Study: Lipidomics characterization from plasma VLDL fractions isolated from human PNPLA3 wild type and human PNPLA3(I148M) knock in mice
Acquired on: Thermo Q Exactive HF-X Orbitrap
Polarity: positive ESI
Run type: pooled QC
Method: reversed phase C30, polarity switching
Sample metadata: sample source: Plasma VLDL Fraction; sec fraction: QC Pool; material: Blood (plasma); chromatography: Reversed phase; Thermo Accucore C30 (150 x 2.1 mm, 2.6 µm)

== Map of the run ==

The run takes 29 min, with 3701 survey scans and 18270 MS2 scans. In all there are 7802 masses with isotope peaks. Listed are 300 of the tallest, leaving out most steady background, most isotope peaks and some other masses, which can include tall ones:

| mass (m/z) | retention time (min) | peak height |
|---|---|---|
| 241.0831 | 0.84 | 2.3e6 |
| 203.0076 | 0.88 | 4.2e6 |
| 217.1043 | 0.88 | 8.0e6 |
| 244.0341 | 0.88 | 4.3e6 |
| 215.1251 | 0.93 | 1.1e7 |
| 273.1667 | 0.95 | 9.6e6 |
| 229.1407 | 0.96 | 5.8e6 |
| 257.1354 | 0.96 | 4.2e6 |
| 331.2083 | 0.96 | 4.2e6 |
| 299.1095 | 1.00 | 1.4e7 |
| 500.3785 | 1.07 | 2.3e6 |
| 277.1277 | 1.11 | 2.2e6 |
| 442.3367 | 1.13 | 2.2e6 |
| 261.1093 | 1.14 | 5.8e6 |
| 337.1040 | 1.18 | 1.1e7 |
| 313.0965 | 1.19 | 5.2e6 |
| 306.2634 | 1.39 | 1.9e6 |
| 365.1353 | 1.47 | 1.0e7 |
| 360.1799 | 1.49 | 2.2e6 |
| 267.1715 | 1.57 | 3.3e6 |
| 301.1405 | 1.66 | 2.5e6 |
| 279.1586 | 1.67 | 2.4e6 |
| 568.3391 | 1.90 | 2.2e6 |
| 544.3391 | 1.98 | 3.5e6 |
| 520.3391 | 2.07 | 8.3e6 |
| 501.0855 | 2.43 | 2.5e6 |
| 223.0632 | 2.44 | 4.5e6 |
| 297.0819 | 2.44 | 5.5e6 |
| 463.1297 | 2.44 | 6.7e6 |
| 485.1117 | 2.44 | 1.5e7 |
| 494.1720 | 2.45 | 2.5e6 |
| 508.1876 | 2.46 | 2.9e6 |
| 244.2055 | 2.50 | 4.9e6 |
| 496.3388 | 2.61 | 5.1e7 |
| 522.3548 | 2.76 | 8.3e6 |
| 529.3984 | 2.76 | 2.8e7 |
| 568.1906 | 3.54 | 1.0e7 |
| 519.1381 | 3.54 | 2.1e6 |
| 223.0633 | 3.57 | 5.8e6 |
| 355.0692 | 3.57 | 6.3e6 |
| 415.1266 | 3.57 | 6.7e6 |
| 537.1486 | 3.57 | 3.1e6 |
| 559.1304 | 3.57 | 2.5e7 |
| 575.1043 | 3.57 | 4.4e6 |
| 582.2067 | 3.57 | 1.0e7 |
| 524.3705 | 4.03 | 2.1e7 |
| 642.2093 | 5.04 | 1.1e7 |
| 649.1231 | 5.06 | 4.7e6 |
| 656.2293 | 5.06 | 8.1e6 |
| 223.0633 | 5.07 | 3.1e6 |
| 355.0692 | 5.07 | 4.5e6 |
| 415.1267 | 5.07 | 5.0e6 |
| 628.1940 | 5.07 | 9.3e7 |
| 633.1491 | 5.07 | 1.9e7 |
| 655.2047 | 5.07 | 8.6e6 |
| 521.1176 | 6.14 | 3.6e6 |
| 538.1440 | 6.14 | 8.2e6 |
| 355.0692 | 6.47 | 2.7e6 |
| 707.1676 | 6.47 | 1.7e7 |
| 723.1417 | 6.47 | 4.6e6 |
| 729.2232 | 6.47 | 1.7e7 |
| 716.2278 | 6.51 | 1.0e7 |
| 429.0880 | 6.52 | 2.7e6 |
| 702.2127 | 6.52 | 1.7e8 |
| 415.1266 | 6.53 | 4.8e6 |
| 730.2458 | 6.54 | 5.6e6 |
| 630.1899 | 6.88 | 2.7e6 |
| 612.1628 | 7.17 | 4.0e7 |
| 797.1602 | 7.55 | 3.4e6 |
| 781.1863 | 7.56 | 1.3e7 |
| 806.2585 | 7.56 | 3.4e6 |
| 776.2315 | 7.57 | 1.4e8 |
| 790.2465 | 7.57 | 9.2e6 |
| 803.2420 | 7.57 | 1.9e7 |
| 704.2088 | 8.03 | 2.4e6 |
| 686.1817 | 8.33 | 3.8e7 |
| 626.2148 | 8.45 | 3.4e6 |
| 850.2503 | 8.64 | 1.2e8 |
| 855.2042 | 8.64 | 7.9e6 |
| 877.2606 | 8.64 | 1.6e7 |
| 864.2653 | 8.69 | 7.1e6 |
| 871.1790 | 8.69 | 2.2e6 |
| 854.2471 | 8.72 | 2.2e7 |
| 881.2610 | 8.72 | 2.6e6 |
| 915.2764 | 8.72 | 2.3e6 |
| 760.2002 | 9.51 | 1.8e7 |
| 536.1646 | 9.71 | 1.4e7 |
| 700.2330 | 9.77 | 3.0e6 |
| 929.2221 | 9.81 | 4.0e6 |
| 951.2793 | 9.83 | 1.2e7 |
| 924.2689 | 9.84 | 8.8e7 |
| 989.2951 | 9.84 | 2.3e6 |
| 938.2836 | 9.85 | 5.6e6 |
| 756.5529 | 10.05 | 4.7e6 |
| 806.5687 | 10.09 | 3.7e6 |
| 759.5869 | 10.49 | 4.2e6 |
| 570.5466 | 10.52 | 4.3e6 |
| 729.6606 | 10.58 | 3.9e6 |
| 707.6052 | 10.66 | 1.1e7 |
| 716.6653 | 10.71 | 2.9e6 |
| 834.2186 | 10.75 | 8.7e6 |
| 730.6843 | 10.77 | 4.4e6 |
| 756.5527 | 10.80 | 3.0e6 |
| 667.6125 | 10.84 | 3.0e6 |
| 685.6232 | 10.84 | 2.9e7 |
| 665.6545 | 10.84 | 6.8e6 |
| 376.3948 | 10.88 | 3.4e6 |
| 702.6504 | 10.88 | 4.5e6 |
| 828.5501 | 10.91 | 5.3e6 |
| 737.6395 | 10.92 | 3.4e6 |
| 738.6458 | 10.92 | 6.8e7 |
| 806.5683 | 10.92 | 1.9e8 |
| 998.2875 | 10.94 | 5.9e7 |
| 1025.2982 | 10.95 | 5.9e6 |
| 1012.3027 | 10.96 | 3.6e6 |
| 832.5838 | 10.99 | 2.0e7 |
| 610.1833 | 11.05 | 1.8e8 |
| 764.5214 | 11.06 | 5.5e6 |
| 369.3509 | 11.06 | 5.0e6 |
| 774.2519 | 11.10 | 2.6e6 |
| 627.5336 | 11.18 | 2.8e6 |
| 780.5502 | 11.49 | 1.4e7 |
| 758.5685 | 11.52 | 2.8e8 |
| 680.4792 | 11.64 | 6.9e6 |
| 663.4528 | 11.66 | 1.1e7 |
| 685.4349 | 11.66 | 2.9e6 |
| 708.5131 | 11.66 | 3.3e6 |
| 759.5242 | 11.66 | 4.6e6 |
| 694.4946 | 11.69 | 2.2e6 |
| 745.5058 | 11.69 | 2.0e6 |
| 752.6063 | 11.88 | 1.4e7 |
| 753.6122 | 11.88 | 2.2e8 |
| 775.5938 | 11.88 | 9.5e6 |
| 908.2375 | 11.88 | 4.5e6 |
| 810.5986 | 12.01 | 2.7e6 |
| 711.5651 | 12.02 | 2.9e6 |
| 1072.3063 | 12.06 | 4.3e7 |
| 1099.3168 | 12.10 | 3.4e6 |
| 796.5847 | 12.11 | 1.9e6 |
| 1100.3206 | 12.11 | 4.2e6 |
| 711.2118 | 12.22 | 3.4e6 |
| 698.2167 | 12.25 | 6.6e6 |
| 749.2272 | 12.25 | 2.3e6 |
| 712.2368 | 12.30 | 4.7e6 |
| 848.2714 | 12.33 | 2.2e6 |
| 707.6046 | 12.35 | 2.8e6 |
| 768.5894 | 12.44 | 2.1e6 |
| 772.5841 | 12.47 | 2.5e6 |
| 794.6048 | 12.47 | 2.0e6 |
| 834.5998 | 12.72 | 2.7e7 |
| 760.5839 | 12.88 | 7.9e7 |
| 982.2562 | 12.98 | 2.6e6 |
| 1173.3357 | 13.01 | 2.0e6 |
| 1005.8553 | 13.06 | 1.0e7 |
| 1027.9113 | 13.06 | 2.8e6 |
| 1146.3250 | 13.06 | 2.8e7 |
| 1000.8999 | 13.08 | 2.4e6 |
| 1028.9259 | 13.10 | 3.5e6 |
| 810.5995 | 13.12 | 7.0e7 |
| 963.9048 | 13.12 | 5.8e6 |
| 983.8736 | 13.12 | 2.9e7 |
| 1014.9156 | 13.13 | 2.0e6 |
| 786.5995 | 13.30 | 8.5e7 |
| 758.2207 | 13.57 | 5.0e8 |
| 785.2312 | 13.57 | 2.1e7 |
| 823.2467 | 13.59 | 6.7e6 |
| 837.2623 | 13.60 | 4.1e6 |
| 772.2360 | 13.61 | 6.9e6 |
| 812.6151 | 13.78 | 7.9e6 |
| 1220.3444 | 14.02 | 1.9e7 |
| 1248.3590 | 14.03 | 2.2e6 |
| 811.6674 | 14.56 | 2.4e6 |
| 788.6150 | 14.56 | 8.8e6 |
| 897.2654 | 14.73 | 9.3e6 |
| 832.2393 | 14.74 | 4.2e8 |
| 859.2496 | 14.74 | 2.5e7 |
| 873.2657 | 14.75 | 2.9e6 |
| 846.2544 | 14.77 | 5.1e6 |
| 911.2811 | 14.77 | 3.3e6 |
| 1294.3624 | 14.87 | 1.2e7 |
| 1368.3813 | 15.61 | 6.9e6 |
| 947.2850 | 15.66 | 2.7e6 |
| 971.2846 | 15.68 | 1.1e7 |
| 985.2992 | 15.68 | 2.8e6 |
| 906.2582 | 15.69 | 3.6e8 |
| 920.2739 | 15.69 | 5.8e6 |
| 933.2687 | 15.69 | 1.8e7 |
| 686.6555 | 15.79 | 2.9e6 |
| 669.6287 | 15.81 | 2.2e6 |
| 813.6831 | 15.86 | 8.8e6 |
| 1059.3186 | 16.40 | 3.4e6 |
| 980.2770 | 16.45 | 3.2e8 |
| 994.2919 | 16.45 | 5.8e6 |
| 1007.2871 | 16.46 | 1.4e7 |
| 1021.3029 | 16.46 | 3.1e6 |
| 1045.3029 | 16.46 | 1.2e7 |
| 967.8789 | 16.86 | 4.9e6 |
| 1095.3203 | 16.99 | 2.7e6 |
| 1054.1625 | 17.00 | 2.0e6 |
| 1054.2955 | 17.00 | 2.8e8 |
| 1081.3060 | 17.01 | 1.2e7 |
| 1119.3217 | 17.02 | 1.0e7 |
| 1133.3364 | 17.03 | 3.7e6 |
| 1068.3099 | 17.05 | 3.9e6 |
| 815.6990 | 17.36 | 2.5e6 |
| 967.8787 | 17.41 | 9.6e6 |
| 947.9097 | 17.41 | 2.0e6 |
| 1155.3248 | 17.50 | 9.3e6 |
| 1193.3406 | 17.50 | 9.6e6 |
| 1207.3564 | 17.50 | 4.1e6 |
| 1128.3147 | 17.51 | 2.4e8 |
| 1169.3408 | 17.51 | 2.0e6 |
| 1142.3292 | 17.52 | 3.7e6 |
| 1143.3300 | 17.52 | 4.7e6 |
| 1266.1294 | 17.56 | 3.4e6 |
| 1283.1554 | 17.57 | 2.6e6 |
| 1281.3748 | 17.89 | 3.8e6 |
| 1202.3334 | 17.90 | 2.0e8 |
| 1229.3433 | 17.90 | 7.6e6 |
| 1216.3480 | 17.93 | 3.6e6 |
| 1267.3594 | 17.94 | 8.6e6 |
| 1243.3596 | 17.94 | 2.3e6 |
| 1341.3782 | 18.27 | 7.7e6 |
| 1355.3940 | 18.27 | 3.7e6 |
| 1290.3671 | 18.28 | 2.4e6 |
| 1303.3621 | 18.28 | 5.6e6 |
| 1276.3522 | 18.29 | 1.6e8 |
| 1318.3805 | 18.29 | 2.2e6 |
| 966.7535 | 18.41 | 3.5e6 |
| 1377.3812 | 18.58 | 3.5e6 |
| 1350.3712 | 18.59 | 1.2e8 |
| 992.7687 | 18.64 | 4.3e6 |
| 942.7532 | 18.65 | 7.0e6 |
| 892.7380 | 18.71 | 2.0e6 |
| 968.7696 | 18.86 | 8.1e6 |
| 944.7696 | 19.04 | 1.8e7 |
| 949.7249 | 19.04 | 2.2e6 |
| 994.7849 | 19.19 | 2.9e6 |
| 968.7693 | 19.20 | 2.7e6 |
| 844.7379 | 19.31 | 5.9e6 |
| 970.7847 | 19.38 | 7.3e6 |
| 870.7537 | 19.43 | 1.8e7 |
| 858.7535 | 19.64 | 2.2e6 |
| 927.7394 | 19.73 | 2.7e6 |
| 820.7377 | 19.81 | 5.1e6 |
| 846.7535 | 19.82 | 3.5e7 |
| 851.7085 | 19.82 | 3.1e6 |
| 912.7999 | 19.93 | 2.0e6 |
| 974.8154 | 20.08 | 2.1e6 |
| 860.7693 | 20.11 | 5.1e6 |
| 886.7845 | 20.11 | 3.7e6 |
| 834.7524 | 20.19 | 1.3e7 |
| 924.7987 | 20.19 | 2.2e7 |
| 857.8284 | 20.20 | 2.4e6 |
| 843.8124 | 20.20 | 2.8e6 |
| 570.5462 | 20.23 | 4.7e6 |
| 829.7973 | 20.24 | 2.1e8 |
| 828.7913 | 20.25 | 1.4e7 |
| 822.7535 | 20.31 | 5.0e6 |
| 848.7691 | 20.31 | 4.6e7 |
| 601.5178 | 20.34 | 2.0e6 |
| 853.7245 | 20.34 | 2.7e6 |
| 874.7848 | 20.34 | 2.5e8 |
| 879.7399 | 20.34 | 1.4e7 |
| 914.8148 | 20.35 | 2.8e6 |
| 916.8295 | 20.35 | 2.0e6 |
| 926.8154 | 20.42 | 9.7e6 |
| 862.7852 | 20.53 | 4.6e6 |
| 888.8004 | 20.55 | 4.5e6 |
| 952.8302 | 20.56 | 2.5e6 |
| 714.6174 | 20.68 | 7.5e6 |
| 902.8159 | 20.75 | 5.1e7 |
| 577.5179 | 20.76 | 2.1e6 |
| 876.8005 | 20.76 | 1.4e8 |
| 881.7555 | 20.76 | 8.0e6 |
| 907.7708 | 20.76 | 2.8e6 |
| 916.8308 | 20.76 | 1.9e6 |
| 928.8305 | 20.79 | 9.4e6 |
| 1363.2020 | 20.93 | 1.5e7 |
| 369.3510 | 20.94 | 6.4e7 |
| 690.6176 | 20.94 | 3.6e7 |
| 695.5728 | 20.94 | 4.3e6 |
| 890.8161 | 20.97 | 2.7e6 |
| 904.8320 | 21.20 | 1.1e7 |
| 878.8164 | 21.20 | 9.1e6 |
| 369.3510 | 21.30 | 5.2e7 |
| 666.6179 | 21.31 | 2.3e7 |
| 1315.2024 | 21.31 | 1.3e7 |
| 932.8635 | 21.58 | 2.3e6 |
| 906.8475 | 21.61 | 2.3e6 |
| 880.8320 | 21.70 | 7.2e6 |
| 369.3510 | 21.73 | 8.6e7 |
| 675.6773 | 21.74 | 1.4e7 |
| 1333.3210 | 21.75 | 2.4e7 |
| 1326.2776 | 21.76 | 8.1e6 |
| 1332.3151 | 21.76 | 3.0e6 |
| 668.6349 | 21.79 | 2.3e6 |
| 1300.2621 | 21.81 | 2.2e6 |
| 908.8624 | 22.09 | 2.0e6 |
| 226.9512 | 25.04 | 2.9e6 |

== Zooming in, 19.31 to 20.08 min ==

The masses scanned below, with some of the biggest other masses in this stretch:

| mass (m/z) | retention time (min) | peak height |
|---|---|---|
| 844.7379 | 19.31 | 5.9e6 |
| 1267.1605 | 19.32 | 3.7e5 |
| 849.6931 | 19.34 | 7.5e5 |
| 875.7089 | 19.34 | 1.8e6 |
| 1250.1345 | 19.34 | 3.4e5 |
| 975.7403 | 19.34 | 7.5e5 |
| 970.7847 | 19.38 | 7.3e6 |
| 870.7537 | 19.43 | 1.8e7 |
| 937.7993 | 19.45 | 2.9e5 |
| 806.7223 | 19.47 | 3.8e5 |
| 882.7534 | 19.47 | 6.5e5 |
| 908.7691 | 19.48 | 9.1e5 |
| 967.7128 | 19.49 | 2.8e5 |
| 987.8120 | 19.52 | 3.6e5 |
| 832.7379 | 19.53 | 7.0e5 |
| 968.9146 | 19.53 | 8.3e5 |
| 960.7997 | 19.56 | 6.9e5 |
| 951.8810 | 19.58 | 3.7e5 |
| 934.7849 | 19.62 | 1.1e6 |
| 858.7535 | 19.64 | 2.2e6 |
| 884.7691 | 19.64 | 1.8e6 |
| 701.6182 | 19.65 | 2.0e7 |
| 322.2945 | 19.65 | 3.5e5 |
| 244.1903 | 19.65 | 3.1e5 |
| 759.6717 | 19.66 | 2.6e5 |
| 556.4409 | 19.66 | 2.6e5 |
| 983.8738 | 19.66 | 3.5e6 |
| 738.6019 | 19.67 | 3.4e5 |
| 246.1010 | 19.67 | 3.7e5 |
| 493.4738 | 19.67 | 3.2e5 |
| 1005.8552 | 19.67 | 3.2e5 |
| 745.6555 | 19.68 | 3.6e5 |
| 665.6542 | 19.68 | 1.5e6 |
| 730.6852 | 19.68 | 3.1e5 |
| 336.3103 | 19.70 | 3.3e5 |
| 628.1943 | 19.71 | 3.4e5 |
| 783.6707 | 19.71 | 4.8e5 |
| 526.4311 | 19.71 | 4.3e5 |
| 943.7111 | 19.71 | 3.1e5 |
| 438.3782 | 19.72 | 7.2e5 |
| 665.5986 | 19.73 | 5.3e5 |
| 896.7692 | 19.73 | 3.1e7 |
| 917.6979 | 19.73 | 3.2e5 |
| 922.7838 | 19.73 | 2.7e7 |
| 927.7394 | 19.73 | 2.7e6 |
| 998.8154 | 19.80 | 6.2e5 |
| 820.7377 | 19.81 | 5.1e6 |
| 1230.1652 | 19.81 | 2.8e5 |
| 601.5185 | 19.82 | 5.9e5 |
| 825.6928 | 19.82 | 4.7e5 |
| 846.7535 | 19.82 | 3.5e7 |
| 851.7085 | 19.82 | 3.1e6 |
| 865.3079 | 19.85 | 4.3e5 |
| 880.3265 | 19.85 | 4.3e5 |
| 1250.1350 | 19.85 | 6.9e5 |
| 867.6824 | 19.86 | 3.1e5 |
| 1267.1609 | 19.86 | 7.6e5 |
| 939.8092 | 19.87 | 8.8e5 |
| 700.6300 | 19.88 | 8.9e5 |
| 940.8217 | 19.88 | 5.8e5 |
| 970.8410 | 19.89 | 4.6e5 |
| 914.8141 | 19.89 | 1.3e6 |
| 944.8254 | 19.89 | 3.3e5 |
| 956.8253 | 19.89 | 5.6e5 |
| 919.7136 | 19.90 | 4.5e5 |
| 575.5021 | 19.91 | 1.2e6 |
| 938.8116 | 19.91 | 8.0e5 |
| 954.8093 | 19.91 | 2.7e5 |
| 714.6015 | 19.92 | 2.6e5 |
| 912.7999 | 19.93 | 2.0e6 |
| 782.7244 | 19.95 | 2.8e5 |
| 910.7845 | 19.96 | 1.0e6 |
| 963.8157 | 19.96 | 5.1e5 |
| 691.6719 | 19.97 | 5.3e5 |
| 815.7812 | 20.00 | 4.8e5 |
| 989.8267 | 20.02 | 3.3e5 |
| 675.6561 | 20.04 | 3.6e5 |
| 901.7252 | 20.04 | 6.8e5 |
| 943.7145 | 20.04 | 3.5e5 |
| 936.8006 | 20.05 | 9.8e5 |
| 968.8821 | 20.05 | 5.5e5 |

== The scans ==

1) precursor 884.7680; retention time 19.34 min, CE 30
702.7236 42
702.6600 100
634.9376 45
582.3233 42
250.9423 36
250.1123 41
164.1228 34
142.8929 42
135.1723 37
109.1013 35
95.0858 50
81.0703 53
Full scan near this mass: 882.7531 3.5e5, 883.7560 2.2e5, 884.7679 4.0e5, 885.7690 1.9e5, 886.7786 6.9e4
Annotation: Ion formula probably C56H102NO6+. Estimated probability 0.68.
Peak assignments:
81.0703 = C6H9+
95.0858 = C7H11+
109.1013 = C8H13+
702.6600 = C42H88NO6+

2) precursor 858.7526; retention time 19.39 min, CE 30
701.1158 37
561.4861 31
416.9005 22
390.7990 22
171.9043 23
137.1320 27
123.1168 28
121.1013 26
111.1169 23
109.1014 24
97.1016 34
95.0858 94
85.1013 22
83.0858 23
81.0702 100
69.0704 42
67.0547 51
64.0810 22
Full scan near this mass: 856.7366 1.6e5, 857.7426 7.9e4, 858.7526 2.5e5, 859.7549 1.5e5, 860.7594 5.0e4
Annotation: C54H100NO6+; most likely C54H96O6 as [M+NH4]+. No structure assigned. Estimated probability 0.91. Likely class: Glycerolipids.
Peak assignments:
67.0547 = C5H7+
69.0704 = C5H9+
81.0702 = C6H9+
83.0858 = C6H11+
85.1013 = C6H13+
95.0858 = C7H11+
97.1016 = C7H13+
109.1014 = C8H13+
111.1169 = C8H15+
121.1013 = C9H13+
123.1168 = C9H15+
137.1320 = C10H17+

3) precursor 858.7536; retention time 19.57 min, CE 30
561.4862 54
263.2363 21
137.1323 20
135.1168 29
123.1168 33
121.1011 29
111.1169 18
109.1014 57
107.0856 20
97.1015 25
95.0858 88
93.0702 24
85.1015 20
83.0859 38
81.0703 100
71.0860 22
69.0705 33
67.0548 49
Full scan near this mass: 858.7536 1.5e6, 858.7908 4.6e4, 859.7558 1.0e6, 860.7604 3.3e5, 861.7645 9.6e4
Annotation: triacylglycerol; TG 51:4; C54H96O6; [M+NH4]+. Only the total of carbons and double bonds is known.
Peak assignments:
67.0548 = C5H7+
69.0705 = C5H9+
71.0860 = C5H11+
81.0703 = C6H9+
83.0859 = C6H11+
85.1015 = C6H13+
93.0702 = C7H9+
95.0858 = C7H11+
97.1015 = C7H13+
107.0856 = C8H11+
109.1014 = C8H13+
111.1169 = C8H15+
121.1011 = C9H13+
123.1168 = C9H15+
135.1168 = C10H15+
137.1323 = C10H17+
263.2363 = C18H31O+

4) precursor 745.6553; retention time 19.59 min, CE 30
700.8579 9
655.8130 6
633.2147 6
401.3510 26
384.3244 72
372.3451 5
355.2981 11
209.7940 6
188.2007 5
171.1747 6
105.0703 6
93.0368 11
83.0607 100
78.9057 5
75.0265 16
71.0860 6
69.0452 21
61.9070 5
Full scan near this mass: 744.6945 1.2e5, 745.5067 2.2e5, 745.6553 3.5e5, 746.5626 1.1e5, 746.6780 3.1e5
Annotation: By mass alone: 171.1747 C11H23O+, 105.0703 C8H9+, 83.0607 C4H7N2+, 71.0860 C5H11+, 69.0452 C3H5N2+. The spectrum may be mixed.

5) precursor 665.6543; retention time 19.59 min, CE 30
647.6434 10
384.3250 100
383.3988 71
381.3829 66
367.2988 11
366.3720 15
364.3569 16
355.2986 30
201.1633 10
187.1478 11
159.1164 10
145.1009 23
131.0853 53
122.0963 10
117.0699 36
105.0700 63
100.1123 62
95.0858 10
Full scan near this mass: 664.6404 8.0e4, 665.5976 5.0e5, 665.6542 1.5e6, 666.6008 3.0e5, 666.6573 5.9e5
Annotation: C42H85N2O3+; most likely C42H84N2O3 as [M+H]+. No structure assigned. Estimated probability 0.78.
Ranked candidates for C42H84N2O3 [M+H]+:
CCCCCCCCCCCCCCCCCC(=O)NCCCCCCNC(=O)CCCCCCCCCCC(O)CCCCCC (in silico) (11%)
something else (89%)
Peak assignments:
95.0858 = C7H11+
100.1123 = C6H14N+
105.0700 = C8H9+
117.0699 = C9H9+
122.0963 = C8H12N+
131.0853 = C10H11+
145.1009 = C11H13+
159.1164 = C12H15+
187.1478 = C14H19+
201.1633 = C15H21+
364.3569 = C24H46NO+
383.3988 = C24H51N2O+

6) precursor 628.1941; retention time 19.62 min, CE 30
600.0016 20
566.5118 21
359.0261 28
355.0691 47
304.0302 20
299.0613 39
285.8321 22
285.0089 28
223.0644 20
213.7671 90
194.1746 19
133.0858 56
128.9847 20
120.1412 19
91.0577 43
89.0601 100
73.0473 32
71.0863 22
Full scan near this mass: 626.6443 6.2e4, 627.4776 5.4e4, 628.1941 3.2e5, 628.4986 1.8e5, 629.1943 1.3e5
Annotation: By mass alone: 133.0858 C6H13O3+, 89.0601 C4H9O2+. Often a marker: 133.0858 (polyethylene glycol unit), 89.0601 (polyethylene glycol unit); isomers are possible.

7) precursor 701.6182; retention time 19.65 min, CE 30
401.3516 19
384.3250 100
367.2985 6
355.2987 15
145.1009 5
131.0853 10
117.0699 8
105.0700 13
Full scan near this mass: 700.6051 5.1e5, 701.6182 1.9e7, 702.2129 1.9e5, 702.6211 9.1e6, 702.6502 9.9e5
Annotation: Ion formula probably C44H81N2O4+. Estimated probability 0.67. Likely class: Fatty Acyls.
Ranked candidates for C44H80N2O4 [M+H]+:
CCCCCCC(O)CCCCCCCCCCC(=O)NCc1cccc(CNC(=O)CCCCCCCCCCC(O)CCCCCC)c1 (51%)
something else (49%)
Peak assignments:
105.0700 = C8H9+
117.0699 = C9H9+
131.0853 = C10H11+
145.1009 = C11H13+

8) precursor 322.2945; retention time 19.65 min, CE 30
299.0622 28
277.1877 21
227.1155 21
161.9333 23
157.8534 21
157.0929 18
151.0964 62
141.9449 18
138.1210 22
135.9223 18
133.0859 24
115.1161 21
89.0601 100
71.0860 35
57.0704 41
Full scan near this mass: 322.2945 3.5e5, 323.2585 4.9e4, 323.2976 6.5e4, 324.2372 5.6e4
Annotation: Tentatively 2-[2-(2-undecoxyethoxy)ethoxy]ethanol, CCCCCCCCCCCOCCOCCOCCO or a related isomer (C17H36O4, [M+NH4]+). Estimated probability 0.67. Likely class: Organooxygen compounds. This scan alone may not settle the call.
Peak assignments:
57.0704 = C4H9+
71.0860 = C5H11+
151.0964 = C6H15O4+

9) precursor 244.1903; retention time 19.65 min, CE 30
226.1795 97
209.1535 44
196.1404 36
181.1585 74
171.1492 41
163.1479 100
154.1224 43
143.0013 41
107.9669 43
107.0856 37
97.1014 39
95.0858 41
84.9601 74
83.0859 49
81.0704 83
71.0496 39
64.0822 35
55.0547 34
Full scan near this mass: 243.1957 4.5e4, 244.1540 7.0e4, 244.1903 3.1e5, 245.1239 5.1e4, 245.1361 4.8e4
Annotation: Ion formula C13H26NO3+; adduct and structure open. Estimated probability 0.99.
Ranked candidates for C13H25NO3 [M+H]+:
N-Undecanoylglycine, CCCCCCCCCCC(=O)NCC(=O)O (31%)
something else (69%)
Peak assignments:
55.0547 = C4H7+
71.0496 = C4H7O+
81.0704 = C6H9+
83.0859 = C6H11+
95.0858 = C7H11+
97.1014 = C7H13+
107.0856 = C8H11+
154.1224 = C9H16NO+
163.1479 = C12H19+
181.1585 = C12H21O+
209.1535 = C13H21O2+
226.1795 = C13H24NO2+

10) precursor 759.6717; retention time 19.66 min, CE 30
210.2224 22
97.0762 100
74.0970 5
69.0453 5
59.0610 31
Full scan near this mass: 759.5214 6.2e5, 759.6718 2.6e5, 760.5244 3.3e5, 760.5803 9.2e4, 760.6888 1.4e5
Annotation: By mass alone: 97.0762 C5H9N2+, 74.0970 C4H12N+, 69.0453 C3H5N2+. The spectrum may be mixed.

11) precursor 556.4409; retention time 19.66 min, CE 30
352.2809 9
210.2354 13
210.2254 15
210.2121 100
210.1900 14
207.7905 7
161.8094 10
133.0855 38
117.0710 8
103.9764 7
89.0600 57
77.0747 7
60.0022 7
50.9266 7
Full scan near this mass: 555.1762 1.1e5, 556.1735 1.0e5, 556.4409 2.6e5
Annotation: C28H62NO9+; most likely C28H58O9 as [M+NH4]+. No structure assigned. Much of the strong signal is not assigned to this ion.

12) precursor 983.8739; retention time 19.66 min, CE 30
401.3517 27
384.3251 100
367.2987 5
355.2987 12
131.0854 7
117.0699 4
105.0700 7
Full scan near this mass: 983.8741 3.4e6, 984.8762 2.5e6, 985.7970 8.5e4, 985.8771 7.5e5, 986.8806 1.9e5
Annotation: By mass alone: 131.0854 C10H11+, 105.0700 C8H9+.

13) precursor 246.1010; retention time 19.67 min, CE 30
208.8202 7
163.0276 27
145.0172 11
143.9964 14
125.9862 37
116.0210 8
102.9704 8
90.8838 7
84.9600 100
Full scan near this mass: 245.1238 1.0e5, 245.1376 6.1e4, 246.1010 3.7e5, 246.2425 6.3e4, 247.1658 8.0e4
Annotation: Reads as calcium adduct ion (CaC9H20NO4+). Estimated probability 0.85.

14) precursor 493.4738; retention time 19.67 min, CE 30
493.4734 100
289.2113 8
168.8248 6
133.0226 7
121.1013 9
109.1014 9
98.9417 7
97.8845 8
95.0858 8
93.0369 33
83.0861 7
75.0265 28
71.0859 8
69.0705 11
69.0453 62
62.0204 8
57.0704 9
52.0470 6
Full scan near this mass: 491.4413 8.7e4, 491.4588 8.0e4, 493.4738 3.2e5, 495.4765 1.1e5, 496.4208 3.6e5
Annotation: By mass alone: 121.1013 C9H13+, 109.1014 C8H13+, 95.0858 C7H11+, 71.0859 C5H11+, 69.0453 C3H5N2+, 57.0704 C4H9+.

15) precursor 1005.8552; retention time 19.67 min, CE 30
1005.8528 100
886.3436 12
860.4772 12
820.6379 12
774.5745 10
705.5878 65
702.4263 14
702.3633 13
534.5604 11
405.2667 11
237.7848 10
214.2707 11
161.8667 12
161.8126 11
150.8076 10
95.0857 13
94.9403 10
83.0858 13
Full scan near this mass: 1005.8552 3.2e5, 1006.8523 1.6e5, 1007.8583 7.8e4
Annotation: By mass alone: 95.0857 C7H11+, 83.0858 C6H11+.

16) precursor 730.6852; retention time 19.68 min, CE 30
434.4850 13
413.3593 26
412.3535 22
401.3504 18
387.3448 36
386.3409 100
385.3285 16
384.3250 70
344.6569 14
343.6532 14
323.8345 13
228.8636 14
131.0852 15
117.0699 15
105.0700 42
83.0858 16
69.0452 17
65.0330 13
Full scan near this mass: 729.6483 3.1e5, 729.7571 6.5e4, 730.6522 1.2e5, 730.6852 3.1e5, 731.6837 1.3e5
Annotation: By mass alone: 131.0852 C10H11+, 117.0699 C9H9+, 105.0700 C8H9+, 83.0858 C6H11+, 69.0452 C3H5N2+.

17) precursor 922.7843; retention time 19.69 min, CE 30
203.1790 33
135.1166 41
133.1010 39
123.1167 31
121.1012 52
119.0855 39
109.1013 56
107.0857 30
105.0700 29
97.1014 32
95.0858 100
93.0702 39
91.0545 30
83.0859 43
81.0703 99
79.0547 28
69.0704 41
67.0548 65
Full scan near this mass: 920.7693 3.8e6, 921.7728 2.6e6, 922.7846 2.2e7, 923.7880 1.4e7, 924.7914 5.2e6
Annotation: Ion formula probably C59H104NO6+.
Peak assignments:
67.0548 = C5H7+
69.0704 = C5H9+
79.0547 = C6H7+
81.0703 = C6H9+
83.0859 = C6H11+
91.0545 = C7H7+
93.0702 = C7H9+
95.0858 = C7H11+
97.1014 = C7H13+
105.0700 = C8H9+
107.0857 = C8H11+
109.1013 = C8H13+
119.0855 = C9H11+
121.1012 = C9H13+
123.1167 = C9H15+
133.1010 = C10H13+
135.1166 = C10H15+
203.1790 = C15H23+

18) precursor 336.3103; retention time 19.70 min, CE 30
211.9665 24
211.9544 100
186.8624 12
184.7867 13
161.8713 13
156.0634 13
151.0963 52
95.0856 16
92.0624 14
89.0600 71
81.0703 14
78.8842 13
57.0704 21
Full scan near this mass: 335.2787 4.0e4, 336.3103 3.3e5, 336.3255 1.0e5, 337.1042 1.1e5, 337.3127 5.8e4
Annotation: Ion formula C18H42NO4+; adduct and structure open. Estimated probability 0.98. Likely class: Organooxygen compounds.
Peak assignments:
57.0704 = C4H9+
81.0703 = C6H9+
92.0624 = C7H8+•
95.0856 = C7H11+
151.0963 = C6H15O4+

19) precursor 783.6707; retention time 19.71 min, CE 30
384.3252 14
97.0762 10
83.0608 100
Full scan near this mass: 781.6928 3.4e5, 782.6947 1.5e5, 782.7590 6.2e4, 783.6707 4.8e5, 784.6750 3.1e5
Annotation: By mass alone: 97.0762 C5H9N2+, 83.0608 C4H7N2+.

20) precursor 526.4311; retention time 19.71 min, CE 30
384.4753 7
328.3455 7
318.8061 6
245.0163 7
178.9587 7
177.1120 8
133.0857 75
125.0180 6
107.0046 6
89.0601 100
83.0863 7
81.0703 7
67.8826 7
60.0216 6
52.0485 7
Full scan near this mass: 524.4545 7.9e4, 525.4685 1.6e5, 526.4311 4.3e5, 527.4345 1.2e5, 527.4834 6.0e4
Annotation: C27H60NO8+; most likely C27H56O8 as [M+NH4]+. No structure assigned. Estimated probability 0.90. Likely class: Organooxygen compounds.
Ranked candidates for C27H56O8 [M+NH4]+:
CCCCCCCCCCCCCOCCOCCOCCOCCOCCOCCOCCO (19%)
CCCCCCCCCCCC(C)OCCOCCOCCOCCOCCOCCOCCO (in silico) (10%)
something else (71%)
Peak assignments:
81.0703 = C6H9+
83.0863 = C6H11+

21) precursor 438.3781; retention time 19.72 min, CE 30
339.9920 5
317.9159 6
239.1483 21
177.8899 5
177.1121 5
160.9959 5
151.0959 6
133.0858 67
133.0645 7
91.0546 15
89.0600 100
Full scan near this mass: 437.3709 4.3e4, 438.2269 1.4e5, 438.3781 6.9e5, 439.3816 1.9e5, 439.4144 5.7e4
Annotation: C23H52NO6+; most likely C23H48O6 as [M+NH4]+. No structure assigned. Estimated probability 0.87. Likely class: Organooxygen compounds.
Ranked candidates for C23H48O6 [M+NH4]+:
2-[2-[2-[2-(2-tridecoxyethoxy)ethoxy]ethoxy]ethoxy]ethanol, CCCCCCCCCCCCCOCCOCCOCCOCCOCCO (13%)
CCCCCCCCCCCC(C)OCCOCCOCCOCCOCCO (in silico) (8%)
CCCCCCCC(CCCCC)OCCOCCOCCOCCOCCO (3%)
something else (76%)
Peak assignments:
91.0546 = C7H7+
133.0645 = C9H9O+
151.0959 = C6H15O4+
239.1483 = C10H23O6+

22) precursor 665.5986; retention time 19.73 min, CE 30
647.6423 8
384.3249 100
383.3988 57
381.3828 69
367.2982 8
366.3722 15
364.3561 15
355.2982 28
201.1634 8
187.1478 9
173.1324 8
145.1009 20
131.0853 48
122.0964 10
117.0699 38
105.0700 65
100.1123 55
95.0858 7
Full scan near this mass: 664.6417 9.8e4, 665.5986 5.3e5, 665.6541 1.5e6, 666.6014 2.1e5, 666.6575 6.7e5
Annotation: By mass alone: 173.1324 C13H17+, 145.1009 C11H13+, 131.0853 C10H11+, 122.0964 C8H12N+, 117.0699 C9H9+, 105.0700 C8H9+, 100.1123 C6H14N+, 95.0858 C7H11+. The spectrum may be mixed.

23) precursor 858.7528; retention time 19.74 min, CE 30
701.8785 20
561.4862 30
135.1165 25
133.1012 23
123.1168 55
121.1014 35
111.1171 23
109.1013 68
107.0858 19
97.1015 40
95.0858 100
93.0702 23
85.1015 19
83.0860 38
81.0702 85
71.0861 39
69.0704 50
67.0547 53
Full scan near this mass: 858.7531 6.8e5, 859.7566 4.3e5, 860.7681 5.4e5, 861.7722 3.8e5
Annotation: Ion formula probably C54H100NO6+.
Peak assignments:
67.0547 = C5H7+
69.0704 = C5H9+
71.0861 = C5H11+
81.0702 = C6H9+
83.0860 = C6H11+
85.1015 = C6H13+
93.0702 = C7H9+
95.0858 = C7H11+
97.1015 = C7H13+
107.0858 = C8H11+
109.1013 = C8H13+
111.1171 = C8H15+
121.1014 = C9H13+
123.1168 = C9H15+
133.1012 = C10H13+
135.1165 = C10H15+

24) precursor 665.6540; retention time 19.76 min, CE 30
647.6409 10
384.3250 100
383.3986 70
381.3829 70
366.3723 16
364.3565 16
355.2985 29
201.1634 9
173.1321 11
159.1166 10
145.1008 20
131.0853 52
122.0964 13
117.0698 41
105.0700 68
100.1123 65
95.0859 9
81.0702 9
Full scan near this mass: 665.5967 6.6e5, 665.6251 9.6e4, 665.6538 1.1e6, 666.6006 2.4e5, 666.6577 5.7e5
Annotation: C42H85N2O3+; most likely C42H84N2O3 as [M+H]+. No structure assigned. Estimated probability 0.78.
Ranked candidates for C42H84N2O3 [M+H]+:
CCCCCCCCCCCCCCCCCC(=O)NCCCCCCNC(=O)CCCCCCCCCCC(O)CCCCCC (in silico) (11%)
something else (89%)
Peak assignments:
81.0702 = C6H9+
95.0859 = C7H11+
100.1123 = C6H14N+
105.0700 = C8H9+
117.0698 = C9H9+
122.0964 = C8H12N+
131.0853 = C10H11+
145.1008 = C11H13+
159.1166 = C12H15+
173.1321 = C13H17+
201.1634 = C15H21+
366.3723 = C24H48NO+

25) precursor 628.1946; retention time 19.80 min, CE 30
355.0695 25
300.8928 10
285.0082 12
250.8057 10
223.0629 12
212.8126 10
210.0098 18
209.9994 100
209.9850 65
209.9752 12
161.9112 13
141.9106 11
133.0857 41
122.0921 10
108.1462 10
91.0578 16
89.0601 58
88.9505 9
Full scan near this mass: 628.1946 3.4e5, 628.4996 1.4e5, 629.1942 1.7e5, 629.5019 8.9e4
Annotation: By mass alone: 133.0857 C6H13O3+, 89.0601 C4H9O2+. Often a marker: 133.0857 (polyethylene glycol unit), 89.0601 (polyethylene glycol unit); isomers are possible.

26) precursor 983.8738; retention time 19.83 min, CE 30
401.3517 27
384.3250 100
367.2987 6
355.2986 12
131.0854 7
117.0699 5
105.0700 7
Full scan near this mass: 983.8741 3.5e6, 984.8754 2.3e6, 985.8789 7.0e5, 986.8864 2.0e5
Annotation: By mass alone: 131.0854 C10H11+, 105.0700 C8H9+.

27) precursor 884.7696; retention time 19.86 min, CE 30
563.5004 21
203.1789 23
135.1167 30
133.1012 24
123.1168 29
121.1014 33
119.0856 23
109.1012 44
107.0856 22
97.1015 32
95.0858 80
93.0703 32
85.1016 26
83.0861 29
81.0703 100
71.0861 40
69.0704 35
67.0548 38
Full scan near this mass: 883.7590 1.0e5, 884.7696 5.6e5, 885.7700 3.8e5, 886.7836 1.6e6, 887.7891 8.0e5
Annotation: Ion formula probably C56H102NO6+.
Peak assignments:
67.0548 = C5H7+
69.0704 = C5H9+
71.0861 = C5H11+
81.0703 = C6H9+
83.0861 = C6H11+
85.1016 = C6H13+
93.0703 = C7H9+
95.0858 = C7H11+
97.1015 = C7H13+
107.0856 = C8H11+
109.1012 = C8H13+
119.0856 = C9H11+
121.1014 = C9H13+
123.1168 = C9H15+
133.1012 = C10H13+
135.1167 = C10H15+
203.1789 = C15H23+

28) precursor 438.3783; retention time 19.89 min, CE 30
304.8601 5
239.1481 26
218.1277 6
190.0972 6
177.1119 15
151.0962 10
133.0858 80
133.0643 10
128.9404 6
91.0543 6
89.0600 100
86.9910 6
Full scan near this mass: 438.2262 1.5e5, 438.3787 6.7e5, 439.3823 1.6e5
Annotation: C23H52NO6+; most likely C23H48O6 as [M+NH4]+. No structure assigned. Estimated probability 0.87. Likely class: Organooxygen compounds.
Ranked candidates for C23H48O6 [M+NH4]+:
2-[2-[2-[2-(2-tridecoxyethoxy)ethoxy]ethoxy]ethoxy]ethanol, CCCCCCCCCCCCCOCCOCCOCCOCCOCCO (13%)
CCCCCCCCCCCC(C)OCCOCCOCCOCCOCCO (in silico) (8%)
CCCCCCCC(CCCCC)OCCOCCOCCOCCOCCO (3%)
something else (76%)
Peak assignments:
91.0543 = C7H7+
133.0643 = C9H9O+
151.0962 = C6H15O4+

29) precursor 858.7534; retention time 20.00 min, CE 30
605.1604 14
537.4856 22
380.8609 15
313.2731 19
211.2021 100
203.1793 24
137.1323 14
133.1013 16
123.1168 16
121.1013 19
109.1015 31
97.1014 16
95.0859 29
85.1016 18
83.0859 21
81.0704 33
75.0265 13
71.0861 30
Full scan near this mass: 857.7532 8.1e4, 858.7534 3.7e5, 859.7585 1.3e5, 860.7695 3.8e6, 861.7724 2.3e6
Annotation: Ion formula probably C54H100NO6+. Estimated probability 0.74. Likely class: Glycerolipids.
Peak assignments:
71.0861 = C5H11+
81.0704 = C6H9+
83.0859 = C6H11+
85.1016 = C6H13+
95.0859 = C7H11+
97.1014 = C7H13+
109.1015 = C8H13+
121.1013 = C9H13+
123.1168 = C9H15+
133.1013 = C10H13+
137.1323 = C10H17+
203.1793 = C15H23+
313.2731 = C19H37O3+

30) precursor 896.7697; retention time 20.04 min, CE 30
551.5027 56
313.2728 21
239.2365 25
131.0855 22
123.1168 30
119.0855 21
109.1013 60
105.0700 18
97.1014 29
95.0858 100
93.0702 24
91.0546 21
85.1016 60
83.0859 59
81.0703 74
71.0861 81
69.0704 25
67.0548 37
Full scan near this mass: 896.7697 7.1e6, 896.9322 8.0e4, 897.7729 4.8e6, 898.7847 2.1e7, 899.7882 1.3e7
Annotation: [M+NH4]+ of TG 54:6, C57H98O6 (rule-based lipid annotation).
Peak assignments:
67.0548 = C5H7+
69.0704 = C5H9+
71.0861 = C5H11+
81.0703 = C6H9+
83.0859 = C6H11+
85.1016 = C6H13+
91.0546 = C7H7+
93.0702 = C7H9+
95.0858 = C7H11+
97.1014 = C7H13+
105.0700 = C8H9+
109.1013 = C8H13+
119.0855 = C9H11+
123.1168 = C9H15+
131.0855 = C10H11+
239.2365 = C16H31O+
551.5027 = C35H67O4+

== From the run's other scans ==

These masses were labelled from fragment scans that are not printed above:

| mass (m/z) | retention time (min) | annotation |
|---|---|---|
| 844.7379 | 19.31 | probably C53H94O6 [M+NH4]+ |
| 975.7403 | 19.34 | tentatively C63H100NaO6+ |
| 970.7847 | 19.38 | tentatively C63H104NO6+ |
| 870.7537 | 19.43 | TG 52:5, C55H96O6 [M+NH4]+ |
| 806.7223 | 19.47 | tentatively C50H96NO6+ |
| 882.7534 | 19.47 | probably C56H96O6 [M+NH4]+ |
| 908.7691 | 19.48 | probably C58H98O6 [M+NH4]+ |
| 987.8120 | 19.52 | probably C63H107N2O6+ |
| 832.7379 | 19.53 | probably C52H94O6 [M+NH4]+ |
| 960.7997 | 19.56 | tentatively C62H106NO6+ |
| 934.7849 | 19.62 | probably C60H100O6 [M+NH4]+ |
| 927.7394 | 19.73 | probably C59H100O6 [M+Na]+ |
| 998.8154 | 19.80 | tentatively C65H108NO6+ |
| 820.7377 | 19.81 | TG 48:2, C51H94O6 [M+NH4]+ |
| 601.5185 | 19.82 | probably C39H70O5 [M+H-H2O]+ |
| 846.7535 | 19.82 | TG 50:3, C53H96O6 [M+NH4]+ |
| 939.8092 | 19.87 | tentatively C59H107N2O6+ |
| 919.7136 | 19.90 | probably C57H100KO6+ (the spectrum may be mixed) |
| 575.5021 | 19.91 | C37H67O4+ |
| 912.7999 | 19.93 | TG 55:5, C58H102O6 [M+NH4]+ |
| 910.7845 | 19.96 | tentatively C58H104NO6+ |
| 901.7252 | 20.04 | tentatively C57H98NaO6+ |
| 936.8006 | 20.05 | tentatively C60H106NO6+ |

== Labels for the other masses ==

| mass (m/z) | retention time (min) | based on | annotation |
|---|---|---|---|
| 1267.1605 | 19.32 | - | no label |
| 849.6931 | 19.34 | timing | probably [M+Na]+ of the molecule that gives 844.7379 (C53H94O6) |
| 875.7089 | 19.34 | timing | probably [M+Na]+ of the molecule that gives 870.7537 (TG 52:5) |
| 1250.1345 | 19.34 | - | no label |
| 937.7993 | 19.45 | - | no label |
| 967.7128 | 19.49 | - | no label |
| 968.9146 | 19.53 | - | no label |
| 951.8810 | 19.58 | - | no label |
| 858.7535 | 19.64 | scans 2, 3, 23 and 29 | TG 51:4, C54H96O6 [M+NH4]+ |
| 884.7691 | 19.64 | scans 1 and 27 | tentatively C56H102NO6+ |
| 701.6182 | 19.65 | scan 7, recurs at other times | tentatively C44H81N2O4+ (perhaps background, or a peak's tail) |
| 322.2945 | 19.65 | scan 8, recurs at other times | tentatively 2-[2-(2-undecoxyethoxy)ethoxy]ethanol or an isomer, C17H36O4 [M+NH4]+, usually a lab contaminant (perhaps background, or a peak's tail) |
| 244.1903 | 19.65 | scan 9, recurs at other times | C13H26NO3+ (perhaps background, or a peak's tail) |
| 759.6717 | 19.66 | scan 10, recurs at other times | no label (perhaps background, or a peak's tail) |
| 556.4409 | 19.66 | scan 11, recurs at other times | probably C28H58O9 [M+NH4]+ (the spectrum may be mixed) (perhaps background, or a peak's tail) |
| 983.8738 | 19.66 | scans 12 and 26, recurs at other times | no label (perhaps background, or a peak's tail) |
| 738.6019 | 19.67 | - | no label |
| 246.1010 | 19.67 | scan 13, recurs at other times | probably a calcium adduct ion (perhaps background, or a peak's tail) |
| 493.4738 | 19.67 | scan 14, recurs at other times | no label (perhaps background, or a peak's tail) |
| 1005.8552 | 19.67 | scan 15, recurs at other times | no label (perhaps background, or a peak's tail) |
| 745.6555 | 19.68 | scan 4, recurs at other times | no label (perhaps background, or a peak's tail) |
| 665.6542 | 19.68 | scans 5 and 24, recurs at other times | probably C42H84N2O3 [M+H]+ (perhaps background, or a peak's tail) |
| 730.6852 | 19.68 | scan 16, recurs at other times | no label (perhaps background, or a peak's tail) |
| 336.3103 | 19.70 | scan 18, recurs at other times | C18H42NO4+ (perhaps background, or a peak's tail) |
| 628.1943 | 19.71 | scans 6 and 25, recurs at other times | no label (perhaps background, or a peak's tail) |
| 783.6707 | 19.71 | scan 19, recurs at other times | no label (perhaps background, or a peak's tail) |
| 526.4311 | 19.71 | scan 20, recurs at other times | probably C27H56O8 [M+NH4]+ (perhaps background, or a peak's tail) |
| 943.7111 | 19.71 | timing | probably [M+K]+ of the molecule that gives 927.7394 (C59H100O6) |
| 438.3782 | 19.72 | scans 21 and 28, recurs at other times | probably C23H48O6 [M+NH4]+ (perhaps background, or a peak's tail) |
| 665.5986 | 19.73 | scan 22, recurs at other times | no label (perhaps background, or a peak's tail) |
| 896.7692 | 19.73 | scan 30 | TG 54:6, C57H98O6 [M+NH4]+ |
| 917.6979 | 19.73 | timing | probably [M+K]+ of the molecule that gives 896.7692 (TG 54:6) |
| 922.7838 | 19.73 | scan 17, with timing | probably [M+NH4]+ of the molecule that gives 927.7394 (C59H100O6) |
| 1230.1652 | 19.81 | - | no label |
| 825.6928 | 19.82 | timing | probably [M+Na]+ of the molecule that gives 820.7377 (TG 48:2) |
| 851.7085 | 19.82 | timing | probably [M+Na]+ of the molecule that gives 846.7535 (TG 50:3) |
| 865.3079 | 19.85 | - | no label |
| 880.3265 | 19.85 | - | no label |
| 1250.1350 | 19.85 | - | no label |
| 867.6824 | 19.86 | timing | probably [M+K]+ of the molecule that gives 846.7535 (TG 50:3) |
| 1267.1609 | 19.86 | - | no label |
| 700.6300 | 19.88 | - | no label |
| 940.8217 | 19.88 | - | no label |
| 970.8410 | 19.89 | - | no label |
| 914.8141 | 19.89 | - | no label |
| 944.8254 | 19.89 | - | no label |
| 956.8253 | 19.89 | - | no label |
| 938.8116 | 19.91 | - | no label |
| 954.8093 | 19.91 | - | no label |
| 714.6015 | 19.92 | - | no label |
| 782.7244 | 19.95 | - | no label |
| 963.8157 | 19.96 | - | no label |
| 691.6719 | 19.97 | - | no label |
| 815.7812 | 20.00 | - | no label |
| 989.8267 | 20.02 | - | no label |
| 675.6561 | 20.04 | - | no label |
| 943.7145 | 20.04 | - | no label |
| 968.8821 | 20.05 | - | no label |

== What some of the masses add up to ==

- At 19.31 min, 2 masses probably come from one molecule, C53H94O6: 844.7379 [M+NH4]+ and 849.6931 [M+Na]+.
- At 19.43 min, 2 masses probably come from one molecule, TG 52:5 (C55H96O6): 870.7537 [M+NH4]+ and 875.7089 [M+Na]+.
- At 19.73 min, 2 masses probably come from one molecule, TG 54:6 (C57H98O6): 896.7692 [M+NH4]+ and 917.6979 [M+K]+.
- At 19.73 min, 3 masses probably come from one molecule, C59H100O6: 927.7394 [M+Na]+, 922.7838 [M+NH4]+ and 943.7111 [M+K]+.
- At 19.81 min, 2 masses probably come from one molecule, TG 48:2 (C51H94O6): 820.7377 [M+NH4]+ and 825.6928 [M+Na]+.
- At 19.82 min, 3 masses probably come from one molecule, TG 50:3 (C53H96O6): 846.7535 [M+NH4]+, 851.7085 [M+Na]+ and 867.6824 [M+K]+.